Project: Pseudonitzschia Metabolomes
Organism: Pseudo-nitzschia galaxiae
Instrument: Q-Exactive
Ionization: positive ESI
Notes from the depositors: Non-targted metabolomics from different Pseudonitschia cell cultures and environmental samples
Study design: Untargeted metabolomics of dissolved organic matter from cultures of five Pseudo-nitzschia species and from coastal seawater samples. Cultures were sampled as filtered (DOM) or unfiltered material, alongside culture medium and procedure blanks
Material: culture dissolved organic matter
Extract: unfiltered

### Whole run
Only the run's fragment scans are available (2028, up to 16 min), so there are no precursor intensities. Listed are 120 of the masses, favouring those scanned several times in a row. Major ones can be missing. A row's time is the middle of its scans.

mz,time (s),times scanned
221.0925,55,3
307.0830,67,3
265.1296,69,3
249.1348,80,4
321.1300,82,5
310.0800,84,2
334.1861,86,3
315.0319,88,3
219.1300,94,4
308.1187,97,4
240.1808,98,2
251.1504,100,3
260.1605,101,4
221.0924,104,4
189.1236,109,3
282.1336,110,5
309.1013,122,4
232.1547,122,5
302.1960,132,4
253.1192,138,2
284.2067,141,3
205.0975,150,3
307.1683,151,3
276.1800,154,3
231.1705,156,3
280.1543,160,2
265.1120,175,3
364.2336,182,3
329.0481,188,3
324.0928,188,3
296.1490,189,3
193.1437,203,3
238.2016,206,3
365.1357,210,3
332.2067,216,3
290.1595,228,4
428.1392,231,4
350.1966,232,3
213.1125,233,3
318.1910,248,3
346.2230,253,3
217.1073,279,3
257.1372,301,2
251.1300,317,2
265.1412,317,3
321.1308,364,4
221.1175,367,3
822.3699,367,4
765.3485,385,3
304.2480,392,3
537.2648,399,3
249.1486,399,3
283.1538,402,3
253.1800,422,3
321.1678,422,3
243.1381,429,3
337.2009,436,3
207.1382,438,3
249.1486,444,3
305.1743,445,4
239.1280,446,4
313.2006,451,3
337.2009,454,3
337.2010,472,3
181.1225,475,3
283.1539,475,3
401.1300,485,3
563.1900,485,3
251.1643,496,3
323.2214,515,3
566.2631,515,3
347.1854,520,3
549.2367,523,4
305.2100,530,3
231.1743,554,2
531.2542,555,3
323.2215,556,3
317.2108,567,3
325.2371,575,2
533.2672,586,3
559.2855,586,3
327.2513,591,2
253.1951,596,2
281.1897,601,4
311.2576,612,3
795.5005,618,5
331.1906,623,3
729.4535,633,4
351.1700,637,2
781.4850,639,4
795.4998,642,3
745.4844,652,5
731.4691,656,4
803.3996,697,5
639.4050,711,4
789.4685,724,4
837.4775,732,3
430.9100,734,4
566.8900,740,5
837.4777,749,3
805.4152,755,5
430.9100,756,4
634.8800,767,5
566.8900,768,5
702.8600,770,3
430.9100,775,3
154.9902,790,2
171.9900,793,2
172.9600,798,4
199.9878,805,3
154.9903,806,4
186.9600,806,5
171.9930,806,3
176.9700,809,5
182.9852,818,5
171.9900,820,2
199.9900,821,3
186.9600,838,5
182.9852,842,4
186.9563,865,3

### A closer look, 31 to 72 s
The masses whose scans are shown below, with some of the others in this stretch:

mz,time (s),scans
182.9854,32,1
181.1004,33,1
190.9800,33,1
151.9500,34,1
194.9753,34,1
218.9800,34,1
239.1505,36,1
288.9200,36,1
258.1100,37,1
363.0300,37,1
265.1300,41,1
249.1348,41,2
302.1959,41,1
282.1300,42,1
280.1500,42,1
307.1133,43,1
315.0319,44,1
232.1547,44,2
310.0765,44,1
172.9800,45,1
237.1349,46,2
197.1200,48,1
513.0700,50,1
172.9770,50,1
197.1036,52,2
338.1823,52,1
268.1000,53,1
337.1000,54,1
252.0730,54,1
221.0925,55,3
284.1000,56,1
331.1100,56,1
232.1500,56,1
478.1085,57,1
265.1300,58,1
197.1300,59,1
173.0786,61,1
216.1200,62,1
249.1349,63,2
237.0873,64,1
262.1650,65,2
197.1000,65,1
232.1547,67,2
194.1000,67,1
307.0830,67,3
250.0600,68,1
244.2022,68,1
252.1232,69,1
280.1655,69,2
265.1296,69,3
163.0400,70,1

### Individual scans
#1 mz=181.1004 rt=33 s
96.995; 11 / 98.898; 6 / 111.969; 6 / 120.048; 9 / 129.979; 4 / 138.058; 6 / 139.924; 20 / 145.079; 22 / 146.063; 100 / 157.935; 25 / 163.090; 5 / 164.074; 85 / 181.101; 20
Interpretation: C6H17N2O2S+; most likely C6H16N2O2S as [M+H]+. No structure assigned. (p = 0.76).
Assigned peaks: 120.048 = C4H10NOS+; 138.058 = C4H12NO2S+; 145.079 = C6H13N2S+; 146.063 = C6H12NOS+; 163.090 = C6H15N2OS+; 164.074 = C6H14NO2S+; 181.101 = C6H17N2O2S+ precursor

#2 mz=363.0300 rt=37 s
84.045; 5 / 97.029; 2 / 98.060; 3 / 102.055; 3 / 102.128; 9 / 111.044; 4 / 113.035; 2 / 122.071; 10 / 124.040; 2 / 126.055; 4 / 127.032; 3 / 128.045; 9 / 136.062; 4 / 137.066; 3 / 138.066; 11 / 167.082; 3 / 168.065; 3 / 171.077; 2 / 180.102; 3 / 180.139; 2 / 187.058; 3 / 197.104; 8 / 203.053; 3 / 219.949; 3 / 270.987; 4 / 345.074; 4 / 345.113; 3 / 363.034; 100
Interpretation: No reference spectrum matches. No confident formula. Fragments with one fitting formula: 138.066 C6H8N3O+, 126.055 C6H8NO2+, 122.071 C6H8N3+, 113.035 C4H5N2O2+, 111.044 C6H7O2+, 102.128 C6H16N+, 102.055 C4H8NO2+, 98.060 C5H8NO+, 97.029 C5H5O2+, 84.045 C4H6NO+.

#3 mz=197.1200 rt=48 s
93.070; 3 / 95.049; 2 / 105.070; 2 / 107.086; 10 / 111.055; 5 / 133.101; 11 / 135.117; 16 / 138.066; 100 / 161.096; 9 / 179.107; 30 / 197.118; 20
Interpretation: Ion formula C11H17O3+; adduct and structure open.

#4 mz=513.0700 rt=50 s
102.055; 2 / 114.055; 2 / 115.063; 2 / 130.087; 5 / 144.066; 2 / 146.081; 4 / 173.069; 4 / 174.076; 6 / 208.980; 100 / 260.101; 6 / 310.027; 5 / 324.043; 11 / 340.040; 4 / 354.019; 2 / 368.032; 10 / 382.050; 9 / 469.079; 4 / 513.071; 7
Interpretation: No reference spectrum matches. No confident formula. Fragments with one fitting formula: 174.076 C7H12NO4+, 130.087 C6H12NO2+.

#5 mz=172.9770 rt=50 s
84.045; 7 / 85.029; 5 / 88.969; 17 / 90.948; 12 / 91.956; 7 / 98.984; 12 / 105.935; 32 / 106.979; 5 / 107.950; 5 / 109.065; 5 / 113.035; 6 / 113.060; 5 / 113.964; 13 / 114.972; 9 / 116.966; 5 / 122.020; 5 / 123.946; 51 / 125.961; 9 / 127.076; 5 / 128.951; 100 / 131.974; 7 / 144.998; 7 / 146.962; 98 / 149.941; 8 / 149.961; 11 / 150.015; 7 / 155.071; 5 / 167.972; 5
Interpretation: Likely inorganic or metal-containing ion. (p = 0.80)

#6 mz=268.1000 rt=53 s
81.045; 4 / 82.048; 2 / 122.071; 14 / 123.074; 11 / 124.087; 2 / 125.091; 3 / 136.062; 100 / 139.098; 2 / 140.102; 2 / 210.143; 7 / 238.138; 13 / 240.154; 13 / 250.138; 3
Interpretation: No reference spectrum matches. No confident formula.

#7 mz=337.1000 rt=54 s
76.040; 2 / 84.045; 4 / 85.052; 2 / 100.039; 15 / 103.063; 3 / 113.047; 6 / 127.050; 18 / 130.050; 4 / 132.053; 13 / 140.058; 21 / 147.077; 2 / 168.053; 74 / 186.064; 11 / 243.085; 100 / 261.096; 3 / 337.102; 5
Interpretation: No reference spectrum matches. No confident formula. Fragments with one fitting formula: 127.050 C5H7N2O2+, 100.039 C4H6NO2+.

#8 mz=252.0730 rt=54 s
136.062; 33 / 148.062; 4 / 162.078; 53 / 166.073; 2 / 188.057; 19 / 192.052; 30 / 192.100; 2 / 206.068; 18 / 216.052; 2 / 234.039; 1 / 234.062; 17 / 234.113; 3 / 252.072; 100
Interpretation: Likely 2-(9H-purin-6-ylamino)butanedioic acid, O=C(O)CC(Nc1ncnc2[nH]cnc12)C(=O)O (C9H9N5O4, [M+H]+). (p = 0.70). Class: Carboxylic acids and derivatives.
Assigned peaks: 136.062 = C5H6N5+ protonated adenine; 162.078 = C7H8N5+; 188.057 = C8H6N5O+; 192.052 = C7H6N5O2+; 206.068 = C8H8N5O2+; 216.052 = C9H6N5O2+; 234.062 = C9H8N5O3+; 252.072 = C9H10N5O4+ precursor
Possible structures for C9H9N5O4 [M+H]+ (probability): 2-(9H-purin-6-ylamino)butanedioic acid, O=C(O)CC(Nc1ncnc2[nH]cnc12)C(=O)O, p=0.70; other, p=0.30

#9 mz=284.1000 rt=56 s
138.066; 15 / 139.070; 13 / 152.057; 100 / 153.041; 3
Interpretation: Ion formula probably C10H14N5O5+. (p = 0.60).
Assigned peaks: 138.066 = C6H8N3O+; 152.057 = C5H6N5O+

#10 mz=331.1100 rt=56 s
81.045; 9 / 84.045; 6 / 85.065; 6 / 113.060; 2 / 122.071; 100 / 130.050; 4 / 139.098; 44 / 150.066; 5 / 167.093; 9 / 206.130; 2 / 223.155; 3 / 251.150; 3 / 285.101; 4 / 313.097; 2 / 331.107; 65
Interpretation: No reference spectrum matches. No confident formula. Fragments with one fitting formula: 122.071 C6H8N3+, 85.065 C5H9O+, 84.045 C4H6NO+, 81.045 C4H5N2+.

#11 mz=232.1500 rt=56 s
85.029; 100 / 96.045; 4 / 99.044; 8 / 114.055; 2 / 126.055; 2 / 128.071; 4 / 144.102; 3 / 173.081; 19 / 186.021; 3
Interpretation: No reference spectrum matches. No confident formula.

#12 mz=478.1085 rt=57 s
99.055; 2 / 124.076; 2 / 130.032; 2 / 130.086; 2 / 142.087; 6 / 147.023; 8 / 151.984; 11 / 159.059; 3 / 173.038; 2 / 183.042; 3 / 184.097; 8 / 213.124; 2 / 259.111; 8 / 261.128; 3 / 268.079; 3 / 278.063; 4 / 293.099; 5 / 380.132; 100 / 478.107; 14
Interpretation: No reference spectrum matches. No confident formula. Mass differences fit H3PO4 to 380.132. Fragments with one fitting formula: 142.087 C7H12NO2+.

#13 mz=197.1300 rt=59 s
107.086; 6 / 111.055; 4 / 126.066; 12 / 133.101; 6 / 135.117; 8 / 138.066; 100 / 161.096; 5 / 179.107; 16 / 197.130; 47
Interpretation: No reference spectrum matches. No confident formula. Fragments with one fitting formula: 135.117 C10H15+, 133.101 C10H13+, 107.086 C8H11+.

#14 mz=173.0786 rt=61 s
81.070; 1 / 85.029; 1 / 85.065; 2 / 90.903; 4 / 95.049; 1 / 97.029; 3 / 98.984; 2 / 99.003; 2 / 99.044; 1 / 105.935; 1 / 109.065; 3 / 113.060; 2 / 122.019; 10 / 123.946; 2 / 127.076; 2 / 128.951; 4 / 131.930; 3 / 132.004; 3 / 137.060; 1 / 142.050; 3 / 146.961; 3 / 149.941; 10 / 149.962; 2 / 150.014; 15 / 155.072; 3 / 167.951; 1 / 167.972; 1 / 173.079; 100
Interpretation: Ion formula probably C6H14NaO4+. This scan alone may not settle the call.

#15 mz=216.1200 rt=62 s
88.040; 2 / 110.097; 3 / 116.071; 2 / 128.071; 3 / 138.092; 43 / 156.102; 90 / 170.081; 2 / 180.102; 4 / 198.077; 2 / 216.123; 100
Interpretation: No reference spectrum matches. No confident formula.

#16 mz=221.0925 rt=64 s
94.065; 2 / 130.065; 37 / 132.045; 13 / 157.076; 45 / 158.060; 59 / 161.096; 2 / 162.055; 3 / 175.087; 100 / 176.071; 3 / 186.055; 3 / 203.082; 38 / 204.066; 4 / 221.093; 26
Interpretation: Tentatively Oxindolylalanine, NC(CC1C(=O)Nc2ccccc21)C(=O)O (C11H12N2O3, [M+H]+). (p = 0.64). Class: Indoles and derivatives.
Assigned peaks: 130.065 = C9H8N+; 132.045 = C8H6NO+; 157.076 = C10H9N2+; 158.060 = C10H8NO+; 175.087 = C10H11N2O+; 203.082 = C11H11N2O2+; 204.066 = C11H10NO3+; 221.093 = C11H13N2O3+ precursor
Possible structures for C11H12N2O3 [M+H]+ (probability): Oxindolylalanine, NC(CC1C(=O)Nc2ccccc21)C(=O)O, p=0.64; O=C(O)C1CC2c3ccccc3NOC2N1, p=0.04; 2-(3-amino-2-oxo-3,4-dihydro-1H-quinolin-4-yl)acetic acid, NC1C(=O)Nc2ccccc2C1CC(=O)O, p=0.04; O=C(O)C1CC2(O)c3ccccc3NC2N1, p=0.03; other, p=0.25

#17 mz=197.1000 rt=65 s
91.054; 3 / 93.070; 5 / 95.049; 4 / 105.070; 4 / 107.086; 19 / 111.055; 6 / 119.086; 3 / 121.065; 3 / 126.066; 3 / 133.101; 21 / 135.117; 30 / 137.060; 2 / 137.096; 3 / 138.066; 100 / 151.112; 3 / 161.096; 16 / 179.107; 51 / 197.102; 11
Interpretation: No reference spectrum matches. No confident formula. Fragments with one fitting formula: 135.117 C10H15+, 133.101 C10H13+, 107.086 C8H11+, 93.070 C7H9+.

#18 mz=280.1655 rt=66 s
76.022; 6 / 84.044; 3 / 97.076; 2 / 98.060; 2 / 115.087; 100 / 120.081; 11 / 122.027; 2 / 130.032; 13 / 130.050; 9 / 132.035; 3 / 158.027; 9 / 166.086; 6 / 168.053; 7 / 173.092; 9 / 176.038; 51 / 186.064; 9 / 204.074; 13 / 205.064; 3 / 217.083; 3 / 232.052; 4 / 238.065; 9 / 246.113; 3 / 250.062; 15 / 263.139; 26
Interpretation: C14H22N3O3+; most likely C14H21N3O3 as [M+H]+. No structure assigned. This scan alone may not settle the call. (p = 0.77).
Assigned peaks: 115.087 = C5H11N2O+; 120.081 = C8H10N+; 130.050 = C5H8NO3+; 166.086 = C9H12NO2+; 173.092 = C7H13N2O3+; 263.139 = C14H19N2O3+

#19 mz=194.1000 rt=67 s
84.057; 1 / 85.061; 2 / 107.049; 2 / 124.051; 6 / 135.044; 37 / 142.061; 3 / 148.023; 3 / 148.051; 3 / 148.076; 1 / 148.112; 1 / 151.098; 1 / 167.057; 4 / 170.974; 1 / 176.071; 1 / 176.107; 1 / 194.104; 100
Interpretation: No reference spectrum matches. No confident formula.

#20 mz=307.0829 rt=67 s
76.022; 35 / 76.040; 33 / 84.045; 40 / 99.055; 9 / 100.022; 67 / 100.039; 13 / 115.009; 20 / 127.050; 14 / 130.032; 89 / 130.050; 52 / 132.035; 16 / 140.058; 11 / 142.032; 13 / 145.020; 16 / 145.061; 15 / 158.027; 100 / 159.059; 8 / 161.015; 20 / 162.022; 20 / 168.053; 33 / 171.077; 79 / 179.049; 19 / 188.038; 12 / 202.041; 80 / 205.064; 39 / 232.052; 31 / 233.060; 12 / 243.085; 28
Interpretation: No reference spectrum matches. No confident formula. Mass differences fit C2H5NO2 to 232.052. Fragments with one fitting formula: 127.050 C5H7N2O2+, 100.039 C4H6NO2+, 99.055 C4H7N2O+, 84.045 C4H6NO+, 76.040 C2H6NO2+.

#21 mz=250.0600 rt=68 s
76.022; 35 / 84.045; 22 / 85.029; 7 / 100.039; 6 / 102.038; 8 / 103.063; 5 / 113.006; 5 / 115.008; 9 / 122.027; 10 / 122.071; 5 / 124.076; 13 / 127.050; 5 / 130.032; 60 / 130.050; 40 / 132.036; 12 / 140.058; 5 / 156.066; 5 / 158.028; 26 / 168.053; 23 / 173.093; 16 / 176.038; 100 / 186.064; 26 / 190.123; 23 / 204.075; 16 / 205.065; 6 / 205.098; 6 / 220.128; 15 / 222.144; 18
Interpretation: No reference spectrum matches. No confident formula. Fragments with one fitting formula: 173.093 C7H13N2O3+, 130.050 C5H8NO3+, 122.071 C6H8N3+, 100.039 C4H6NO2+, 85.029 C4H5O2+, 84.045 C4H6NO+.

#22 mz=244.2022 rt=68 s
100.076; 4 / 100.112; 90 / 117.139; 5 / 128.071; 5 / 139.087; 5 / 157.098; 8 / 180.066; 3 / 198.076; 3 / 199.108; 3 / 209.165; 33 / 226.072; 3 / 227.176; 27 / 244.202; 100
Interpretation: Tentatively N'-(6-aminohexyl)hexanediamide, NCCCCCCNC(=O)CCCCC(N)=O (C12H25N3O2, [M+H]+). (p = 0.51).
Assigned peaks: 100.076 = C5H10NO+; 100.112 = C6H14N+; 117.139 = C6H17N2+; 128.071 = C6H10NO2+; 157.098 = C7H13N2O2+; 209.165 = C12H21N2O+; 227.176 = C12H23N2O2+; 244.202 = C12H26N3O2+ precursor
Possible structures for C12H25N3O2 [M+H]+ (probability): N'-(6-aminohexyl)hexanediamide, NCCCCCCNC(=O)CCCCC(N)=O, p=0.51; other, p=0.49

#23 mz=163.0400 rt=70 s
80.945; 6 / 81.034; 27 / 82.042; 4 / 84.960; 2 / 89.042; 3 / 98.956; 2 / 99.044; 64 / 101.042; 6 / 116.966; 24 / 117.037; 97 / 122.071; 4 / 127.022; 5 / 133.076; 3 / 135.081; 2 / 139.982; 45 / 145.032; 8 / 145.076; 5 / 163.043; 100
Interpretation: C6H11O3S+; most likely C6H10O3S as [M+H]+. No structure assigned. (p = 0.83).
Assigned peaks: 81.034 = C5H5O+; 99.044 = C5H7O2+; 101.042 = C5H9S+; 117.037 = C5H9OS+; 127.022 = C6H7OS+; 145.032 = C6H9O2S+; 163.043 = C6H11O3S+ precursor

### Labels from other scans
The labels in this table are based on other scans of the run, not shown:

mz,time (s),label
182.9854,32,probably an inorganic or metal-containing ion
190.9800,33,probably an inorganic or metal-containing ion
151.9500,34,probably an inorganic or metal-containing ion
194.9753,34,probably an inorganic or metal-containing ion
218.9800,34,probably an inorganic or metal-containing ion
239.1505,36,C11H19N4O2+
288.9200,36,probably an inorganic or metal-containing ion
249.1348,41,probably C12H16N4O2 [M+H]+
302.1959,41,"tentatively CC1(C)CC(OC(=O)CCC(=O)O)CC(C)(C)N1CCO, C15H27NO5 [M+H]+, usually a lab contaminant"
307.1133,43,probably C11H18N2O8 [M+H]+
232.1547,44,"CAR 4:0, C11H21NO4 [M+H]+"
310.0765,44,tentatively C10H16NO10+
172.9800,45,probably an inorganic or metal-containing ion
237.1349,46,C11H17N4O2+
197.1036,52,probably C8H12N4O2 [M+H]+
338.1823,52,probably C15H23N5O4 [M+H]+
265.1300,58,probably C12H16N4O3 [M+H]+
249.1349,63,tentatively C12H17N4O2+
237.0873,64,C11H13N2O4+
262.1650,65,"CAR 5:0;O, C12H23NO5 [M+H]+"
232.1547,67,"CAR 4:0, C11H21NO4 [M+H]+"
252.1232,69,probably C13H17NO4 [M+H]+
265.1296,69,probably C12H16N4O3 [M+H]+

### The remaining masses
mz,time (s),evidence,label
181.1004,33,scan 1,probably C6H16N2O2S [M+H]+
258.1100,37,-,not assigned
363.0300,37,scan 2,not assigned
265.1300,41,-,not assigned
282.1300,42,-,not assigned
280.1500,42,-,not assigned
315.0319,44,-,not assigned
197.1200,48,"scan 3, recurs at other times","probably C11H17O3+ (perhaps background, or a peak's tail)"
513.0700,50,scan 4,not assigned
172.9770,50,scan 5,probably an inorganic or metal-containing ion
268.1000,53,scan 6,not assigned
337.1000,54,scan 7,not assigned
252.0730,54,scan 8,"likely 2-(9H-purin-6-ylamino)butanedioic acid, C9H9N5O4 [M+H]+"
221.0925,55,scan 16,"tentatively Oxindolylalanine, C11H12N2O3 [M+H]+"
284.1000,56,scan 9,tentatively C10H14N5O5+
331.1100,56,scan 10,not assigned
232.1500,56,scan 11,not assigned
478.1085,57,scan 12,not assigned
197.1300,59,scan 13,not assigned
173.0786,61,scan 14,tentatively C6H14NaO4+
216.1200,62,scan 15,not assigned
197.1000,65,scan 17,not assigned
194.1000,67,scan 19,not assigned
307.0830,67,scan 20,not assigned
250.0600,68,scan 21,not assigned
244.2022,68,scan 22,"tentatively N'-(6-aminohexyl)hexanediamide, C12H25N3O2 [M+H]+, usually a lab contaminant"
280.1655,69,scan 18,probably C14H21N3O3 [M+H]+
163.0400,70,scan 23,probably C6H10O3S [M+H]+